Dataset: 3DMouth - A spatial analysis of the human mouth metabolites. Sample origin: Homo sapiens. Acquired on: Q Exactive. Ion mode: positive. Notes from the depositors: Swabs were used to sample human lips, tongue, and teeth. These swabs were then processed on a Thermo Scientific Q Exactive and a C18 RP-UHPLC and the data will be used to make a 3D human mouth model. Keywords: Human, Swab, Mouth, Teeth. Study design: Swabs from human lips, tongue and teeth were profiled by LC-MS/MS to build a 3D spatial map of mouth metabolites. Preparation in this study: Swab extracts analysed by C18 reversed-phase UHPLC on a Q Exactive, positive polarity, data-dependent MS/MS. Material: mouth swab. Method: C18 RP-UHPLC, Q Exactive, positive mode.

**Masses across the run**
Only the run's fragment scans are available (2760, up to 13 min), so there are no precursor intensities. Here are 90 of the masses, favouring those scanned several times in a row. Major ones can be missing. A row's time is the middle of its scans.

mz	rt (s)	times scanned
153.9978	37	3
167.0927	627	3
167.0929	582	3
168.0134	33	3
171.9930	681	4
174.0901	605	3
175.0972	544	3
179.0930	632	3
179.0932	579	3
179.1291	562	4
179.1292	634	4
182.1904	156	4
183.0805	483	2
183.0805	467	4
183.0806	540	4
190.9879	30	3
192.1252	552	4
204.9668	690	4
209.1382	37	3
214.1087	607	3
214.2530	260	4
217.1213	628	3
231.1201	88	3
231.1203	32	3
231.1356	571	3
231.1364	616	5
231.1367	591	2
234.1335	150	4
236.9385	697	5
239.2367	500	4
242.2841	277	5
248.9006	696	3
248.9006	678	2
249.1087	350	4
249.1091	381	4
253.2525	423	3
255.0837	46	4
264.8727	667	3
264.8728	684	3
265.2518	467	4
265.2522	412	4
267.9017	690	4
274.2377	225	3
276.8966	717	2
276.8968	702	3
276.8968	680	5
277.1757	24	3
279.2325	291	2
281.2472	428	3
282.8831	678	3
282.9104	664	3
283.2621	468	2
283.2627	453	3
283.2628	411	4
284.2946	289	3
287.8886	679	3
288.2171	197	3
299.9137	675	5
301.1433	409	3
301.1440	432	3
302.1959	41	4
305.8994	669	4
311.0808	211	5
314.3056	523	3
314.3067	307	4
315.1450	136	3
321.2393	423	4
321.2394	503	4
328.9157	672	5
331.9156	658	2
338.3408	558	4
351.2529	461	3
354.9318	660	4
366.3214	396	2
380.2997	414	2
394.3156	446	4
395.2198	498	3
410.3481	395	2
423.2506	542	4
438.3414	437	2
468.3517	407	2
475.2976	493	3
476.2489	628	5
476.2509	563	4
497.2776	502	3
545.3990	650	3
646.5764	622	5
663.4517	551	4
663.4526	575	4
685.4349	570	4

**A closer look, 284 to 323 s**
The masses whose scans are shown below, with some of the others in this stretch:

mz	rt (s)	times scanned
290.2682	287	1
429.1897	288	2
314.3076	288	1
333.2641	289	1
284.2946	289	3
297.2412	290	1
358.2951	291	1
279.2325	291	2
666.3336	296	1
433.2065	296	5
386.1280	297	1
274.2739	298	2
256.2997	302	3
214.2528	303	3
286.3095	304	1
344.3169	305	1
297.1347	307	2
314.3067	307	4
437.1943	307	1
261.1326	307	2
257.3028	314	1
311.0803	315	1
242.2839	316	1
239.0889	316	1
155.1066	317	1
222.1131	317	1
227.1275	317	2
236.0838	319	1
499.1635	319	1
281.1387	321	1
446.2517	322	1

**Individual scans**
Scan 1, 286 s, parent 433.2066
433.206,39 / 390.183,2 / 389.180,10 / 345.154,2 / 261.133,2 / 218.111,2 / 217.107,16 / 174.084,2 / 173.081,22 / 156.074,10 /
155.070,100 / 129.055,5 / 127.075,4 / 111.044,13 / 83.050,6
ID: [M+H]+ of C20H32O10; best candidate, uncertain: 1,4,7,14,17,20-hexaoxacyclohexacosane-8,13,21,26-tetrone, O=C1CCCCC(=O)OCCOCCOC(=O)CCCCC(=O)OCCOCCO1. Likely class: Carboxylic acids and derivatives.
Candidates for C20H32O10 [M+H]+, with the chance of each:
  67% 1,4,7,14,17,20-hexaoxacyclohexacosane-8,13,21,26-tetrone, O=C1CCCCC(=O)OCCOCCOC(=O)CCCCC(=O)OCCOCCO1
  33% other
Peaks:
  m/z 433.206 C20H33O10+ precursor
  m/z 389.180 C18H29O9+ loss of C2H4O
  m/z 217.107 C10H17O5+
  m/z 173.081 C8H13O4+
  m/z 155.070 C8H11O3+
  m/z 129.055 C6H9O3+
  m/z 127.075 C7H11O2+
  m/z 111.044 C6H7O2+
  m/z 83.050 C5H7O+

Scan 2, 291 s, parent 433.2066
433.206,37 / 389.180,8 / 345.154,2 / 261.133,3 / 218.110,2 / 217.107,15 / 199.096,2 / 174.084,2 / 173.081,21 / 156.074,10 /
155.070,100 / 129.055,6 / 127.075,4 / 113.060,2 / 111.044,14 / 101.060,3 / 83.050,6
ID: [M+H]+ of C20H32O10; best candidate, uncertain: 1,4,7,14,17,20-hexaoxacyclohexacosane-8,13,21,26-tetrone, O=C1CCCCC(=O)OCCOCCOC(=O)CCCCC(=O)OCCOCCO1. Likely class: Carboxylic acids and derivatives.
Candidates for C20H32O10 [M+H]+, with the chance of each:
  67% 1,4,7,14,17,20-hexaoxacyclohexacosane-8,13,21,26-tetrone, O=C1CCCCC(=O)OCCOCCOC(=O)CCCCC(=O)OCCOCCO1
  33% other
Peaks:
  m/z 433.206 C20H33O10+ precursor
  m/z 389.180 C18H29O9+ loss of C2H4O
  m/z 217.107 C10H17O5+
  m/z 173.081 C8H13O4+
  m/z 155.070 C8H11O3+
  m/z 129.055 C6H9O3+
  m/z 127.075 C7H11O2+
  m/z 111.044 C6H7O2+
  m/z 83.050 C5H7O+

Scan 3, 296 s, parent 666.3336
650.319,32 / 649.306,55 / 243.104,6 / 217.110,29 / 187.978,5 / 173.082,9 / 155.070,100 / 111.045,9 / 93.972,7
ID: Ion formula probably C30H52NO15+. A better scan would help confirm this.
Candidates for C30H48O15 [M+NH4]+, with the chance of each:
  13% O=C1CCCCC(=O)OCCOCCOC(=O)CCCCC(=O)OCCOCCOC(=O)CCCCC(=O)OCCOCCO1 (in silico)
  87% other
Peaks:
  m/z 649.306 C30H49O15+ loss of NH3
  m/z 243.104 C15H15O3+
  m/z 217.110 C10H17O5+
  m/z 173.082 C8H13O4+
  m/z 155.070 C8H11O3+
  m/z 111.045 C6H7O2+

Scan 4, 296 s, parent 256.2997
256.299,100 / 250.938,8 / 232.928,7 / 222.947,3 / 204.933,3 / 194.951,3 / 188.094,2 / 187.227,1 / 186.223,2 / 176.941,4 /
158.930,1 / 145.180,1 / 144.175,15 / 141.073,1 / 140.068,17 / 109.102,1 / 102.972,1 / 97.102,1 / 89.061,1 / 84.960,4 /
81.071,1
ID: The ion is C17H38N+. A better scan would help confirm this.

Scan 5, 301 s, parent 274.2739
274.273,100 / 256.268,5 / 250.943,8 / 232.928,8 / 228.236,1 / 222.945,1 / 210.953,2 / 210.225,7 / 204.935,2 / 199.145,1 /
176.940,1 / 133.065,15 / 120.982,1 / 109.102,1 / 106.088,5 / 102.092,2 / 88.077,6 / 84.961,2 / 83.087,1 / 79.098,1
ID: The ion is C16H36NO2+. A better scan would help confirm this.

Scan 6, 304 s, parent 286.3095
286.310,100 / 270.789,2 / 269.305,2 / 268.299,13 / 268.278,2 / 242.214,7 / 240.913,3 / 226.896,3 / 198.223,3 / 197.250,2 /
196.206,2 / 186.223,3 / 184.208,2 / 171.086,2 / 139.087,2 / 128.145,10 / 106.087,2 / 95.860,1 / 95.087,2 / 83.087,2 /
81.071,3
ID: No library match. Formula: undetermined. Losses from the precursor: H2O to 268.299. Fragments with one fitting formula: 128.145 C8H18N+, 83.087 C6H11+, 81.071 C6H9+.

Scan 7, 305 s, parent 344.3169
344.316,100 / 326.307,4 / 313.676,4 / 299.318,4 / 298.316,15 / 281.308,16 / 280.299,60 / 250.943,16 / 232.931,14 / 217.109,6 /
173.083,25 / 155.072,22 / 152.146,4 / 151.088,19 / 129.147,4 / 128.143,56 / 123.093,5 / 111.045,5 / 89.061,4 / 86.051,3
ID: [M+H]+ of C20H41NO3; a weak lead is CCCCCCCCCCCCCCCCNC(C(=O)O)C(C)O or something close to it. Likely class: Carboxylic acids and derivatives.
Peaks:
  m/z 344.316 C20H42NO3+ precursor
  m/z 326.307 C20H40NO2+ loss of H2O
  m/z 280.299 C19H38N+ loss of CH2O2 + H2O
  m/z 128.143 C8H18N+
  m/z 111.045 C6H7O2+

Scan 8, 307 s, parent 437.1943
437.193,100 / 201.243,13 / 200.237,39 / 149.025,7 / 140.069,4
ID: Ion formula probably C24H30NaO6+. A better scan would help confirm this.

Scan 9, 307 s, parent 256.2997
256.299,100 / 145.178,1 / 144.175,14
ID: The ion is C17H38N+. Likely class: Organonitrogen compounds.
Peaks:
  m/z 256.299 C17H38N+ precursor
  m/z 144.175 C9H22N+

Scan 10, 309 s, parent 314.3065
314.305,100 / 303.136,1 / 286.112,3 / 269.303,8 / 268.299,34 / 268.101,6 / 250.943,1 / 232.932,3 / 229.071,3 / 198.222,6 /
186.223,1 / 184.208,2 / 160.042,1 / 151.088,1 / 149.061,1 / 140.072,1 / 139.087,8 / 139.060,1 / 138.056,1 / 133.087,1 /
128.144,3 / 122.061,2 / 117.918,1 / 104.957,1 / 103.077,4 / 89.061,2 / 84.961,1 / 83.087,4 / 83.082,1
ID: Ion formula probably C19H40NO2+. A better scan would help confirm this.
Candidates for C19H39NO2 [M+H]+, with the chance of each:
  10% CCCCCCCCCCCC(NCCCCCC)C(=O)O (in silico)
  90% other
Peaks:
  m/z 314.305 C19H40NO2+ precursor
  m/z 268.299 C18H38N+ loss of CH2O2
  m/z 198.222 C13H28N+
  m/z 184.208 C12H26N+
  m/z 128.144 C8H18N+
  m/z 103.077 C5H11O2+
  m/z 83.087 C6H11+

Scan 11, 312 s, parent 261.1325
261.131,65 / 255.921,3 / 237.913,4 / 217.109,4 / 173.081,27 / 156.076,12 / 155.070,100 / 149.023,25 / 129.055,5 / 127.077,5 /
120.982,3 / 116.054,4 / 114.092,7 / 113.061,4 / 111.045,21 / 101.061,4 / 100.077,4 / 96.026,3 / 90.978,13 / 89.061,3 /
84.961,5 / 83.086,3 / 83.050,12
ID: Likely magnesium adduct ion: MgC12H19N3O2+.

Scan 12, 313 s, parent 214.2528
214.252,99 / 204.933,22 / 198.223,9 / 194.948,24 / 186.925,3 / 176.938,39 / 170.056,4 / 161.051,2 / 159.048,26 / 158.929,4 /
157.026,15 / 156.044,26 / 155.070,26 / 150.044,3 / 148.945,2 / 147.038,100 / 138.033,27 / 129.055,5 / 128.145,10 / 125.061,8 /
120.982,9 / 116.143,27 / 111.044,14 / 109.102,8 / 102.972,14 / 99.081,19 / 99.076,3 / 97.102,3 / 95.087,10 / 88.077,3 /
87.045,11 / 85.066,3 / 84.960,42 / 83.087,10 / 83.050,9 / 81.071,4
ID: Ion formula probably C14H32N+. Some main peaks are unassigned, so the spectrum may be mixed.

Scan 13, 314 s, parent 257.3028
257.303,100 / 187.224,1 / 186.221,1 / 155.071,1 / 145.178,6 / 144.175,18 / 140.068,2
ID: The ion is C17H38N+. Likely class: Organonitrogen compounds. The selected precursor is its M+1 isotope peak.

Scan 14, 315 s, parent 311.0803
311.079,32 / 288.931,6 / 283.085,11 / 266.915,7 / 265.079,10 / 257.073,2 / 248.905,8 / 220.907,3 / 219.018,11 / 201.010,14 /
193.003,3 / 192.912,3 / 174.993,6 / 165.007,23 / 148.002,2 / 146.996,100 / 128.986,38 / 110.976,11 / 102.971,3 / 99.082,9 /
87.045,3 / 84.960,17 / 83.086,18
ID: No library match. Candidate ion formulas, none certain: C12H15N4O4S+, score 0.35. Losses from the precursor: CO to 283.085. Fragments with one fitting formula: 83.086 C6H11+.

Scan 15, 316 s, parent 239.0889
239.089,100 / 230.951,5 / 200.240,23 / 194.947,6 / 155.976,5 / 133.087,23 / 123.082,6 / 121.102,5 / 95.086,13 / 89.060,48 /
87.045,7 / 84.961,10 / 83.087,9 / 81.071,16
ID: [M+Na]+ of C10H16O5; best candidate, uncertain: Lactone G (AA-DEG), O=C1CCCCC(=O)OCCOCCO1. This ion alone may not settle the call.
Peaks:
  m/z 239.089 C10H16NaO5+ precursor
  m/z 133.087 C6H13O3+
  m/z 123.082 C8H11O+
  m/z 121.102 C9H13+
  m/z 95.086 C7H11+
  m/z 89.060 C4H9O2+
  m/z 87.045 C4H7O2+
  m/z 83.087 C6H11+
  m/z 81.071 C6H9+

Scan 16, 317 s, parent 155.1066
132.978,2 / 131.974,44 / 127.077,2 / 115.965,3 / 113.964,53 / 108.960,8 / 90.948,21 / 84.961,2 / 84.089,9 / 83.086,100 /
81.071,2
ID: The ion is C9H15O2+. Some main peaks are unassigned, so the spectrum may be mixed.

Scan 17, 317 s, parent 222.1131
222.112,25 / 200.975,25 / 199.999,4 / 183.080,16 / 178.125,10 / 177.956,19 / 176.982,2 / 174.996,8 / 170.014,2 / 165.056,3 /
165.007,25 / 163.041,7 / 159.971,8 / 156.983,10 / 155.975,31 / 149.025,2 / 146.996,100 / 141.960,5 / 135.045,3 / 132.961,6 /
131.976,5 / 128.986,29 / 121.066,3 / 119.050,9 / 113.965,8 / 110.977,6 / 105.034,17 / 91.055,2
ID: Ion formula probably C12H16NO3+. Some main peaks are unassigned, so the spectrum may be mixed.

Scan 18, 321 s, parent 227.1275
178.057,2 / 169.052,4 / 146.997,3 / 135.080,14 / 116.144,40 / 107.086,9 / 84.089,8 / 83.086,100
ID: [M+H]+ of C12H18O4; best candidate, uncertain: 1,6-Bis(acryloyloxy)hexane, C=CC(=O)OCCCCCCOC(=O)C=C.
Candidates for C12H18O4 [M+H]+, with the chance of each:
  60% 1,6-Bis(acryloyloxy)hexane, C=CC(=O)OCCCCCCOC(=O)C=C
  40% other
Peaks:
  m/z 169.052 C8H9O4+ loss of C4H10
  m/z 135.080 C9H11O+ loss of C3H8O3
  m/z 107.086 C8H11+
  m/z 83.086 C6H11+

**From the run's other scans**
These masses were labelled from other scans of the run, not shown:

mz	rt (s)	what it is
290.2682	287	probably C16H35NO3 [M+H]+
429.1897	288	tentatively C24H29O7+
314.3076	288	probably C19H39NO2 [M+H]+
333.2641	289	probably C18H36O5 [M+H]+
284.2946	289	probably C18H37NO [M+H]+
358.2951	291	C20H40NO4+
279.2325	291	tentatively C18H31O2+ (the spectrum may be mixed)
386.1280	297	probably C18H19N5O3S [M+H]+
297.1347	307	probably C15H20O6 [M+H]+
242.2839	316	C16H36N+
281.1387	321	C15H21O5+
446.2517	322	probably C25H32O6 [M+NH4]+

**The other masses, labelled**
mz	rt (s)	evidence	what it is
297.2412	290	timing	probably [M+H-2H2O]+ of the molecule that gives 333.2641 (C18H36O5)
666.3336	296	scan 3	tentatively C30H52NO15+
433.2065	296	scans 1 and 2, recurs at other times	tentatively 1,4,7,14,17,20-hexaoxacyclohexacosane-8,13,21,26-tetrone, C20H32O10 [M+H]+, usually a lab contaminant (perhaps background, or a peak's tail)
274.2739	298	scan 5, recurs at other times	probably C16H36NO2+ (perhaps background, or a peak's tail)
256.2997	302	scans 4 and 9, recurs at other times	probably C17H38N+ (perhaps background, or a peak's tail)
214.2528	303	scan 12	tentatively C14H32N+ (the spectrum may be mixed)
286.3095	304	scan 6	unknown
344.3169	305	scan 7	tentatively CCCCCCCCCCCCCCCCNC(C(=O)O)C(C)O or an isomer, C20H41NO3 [M+H]+
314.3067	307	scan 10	tentatively C19H40NO2+
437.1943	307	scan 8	tentatively C24H30NaO6+
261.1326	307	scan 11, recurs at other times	probably a magnesium adduct ion (perhaps background, or a peak's tail)
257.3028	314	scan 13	perhaps an isotope peak of C17H38N+
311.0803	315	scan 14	unknown
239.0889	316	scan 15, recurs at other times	tentatively Lactone G (AA-DEG), C10H16O5 [M+Na]+, usually a lab contaminant (perhaps background, or a peak's tail)
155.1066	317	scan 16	probably C9H15O2+ (the spectrum may be mixed)
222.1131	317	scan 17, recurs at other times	tentatively C12H16NO3+ (the spectrum may be mixed) (perhaps background, or a peak's tail)
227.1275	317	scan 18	tentatively 1,6-Bis(acryloyloxy)hexane, C12H18O4 [M+H]+, usually a lab contaminant
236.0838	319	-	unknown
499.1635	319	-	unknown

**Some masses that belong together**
- At 289 s, 2 masses probably come from one molecule, C18H36O5: 333.2641 [M+H]+ and 297.2412 [M+H-2H2O]+.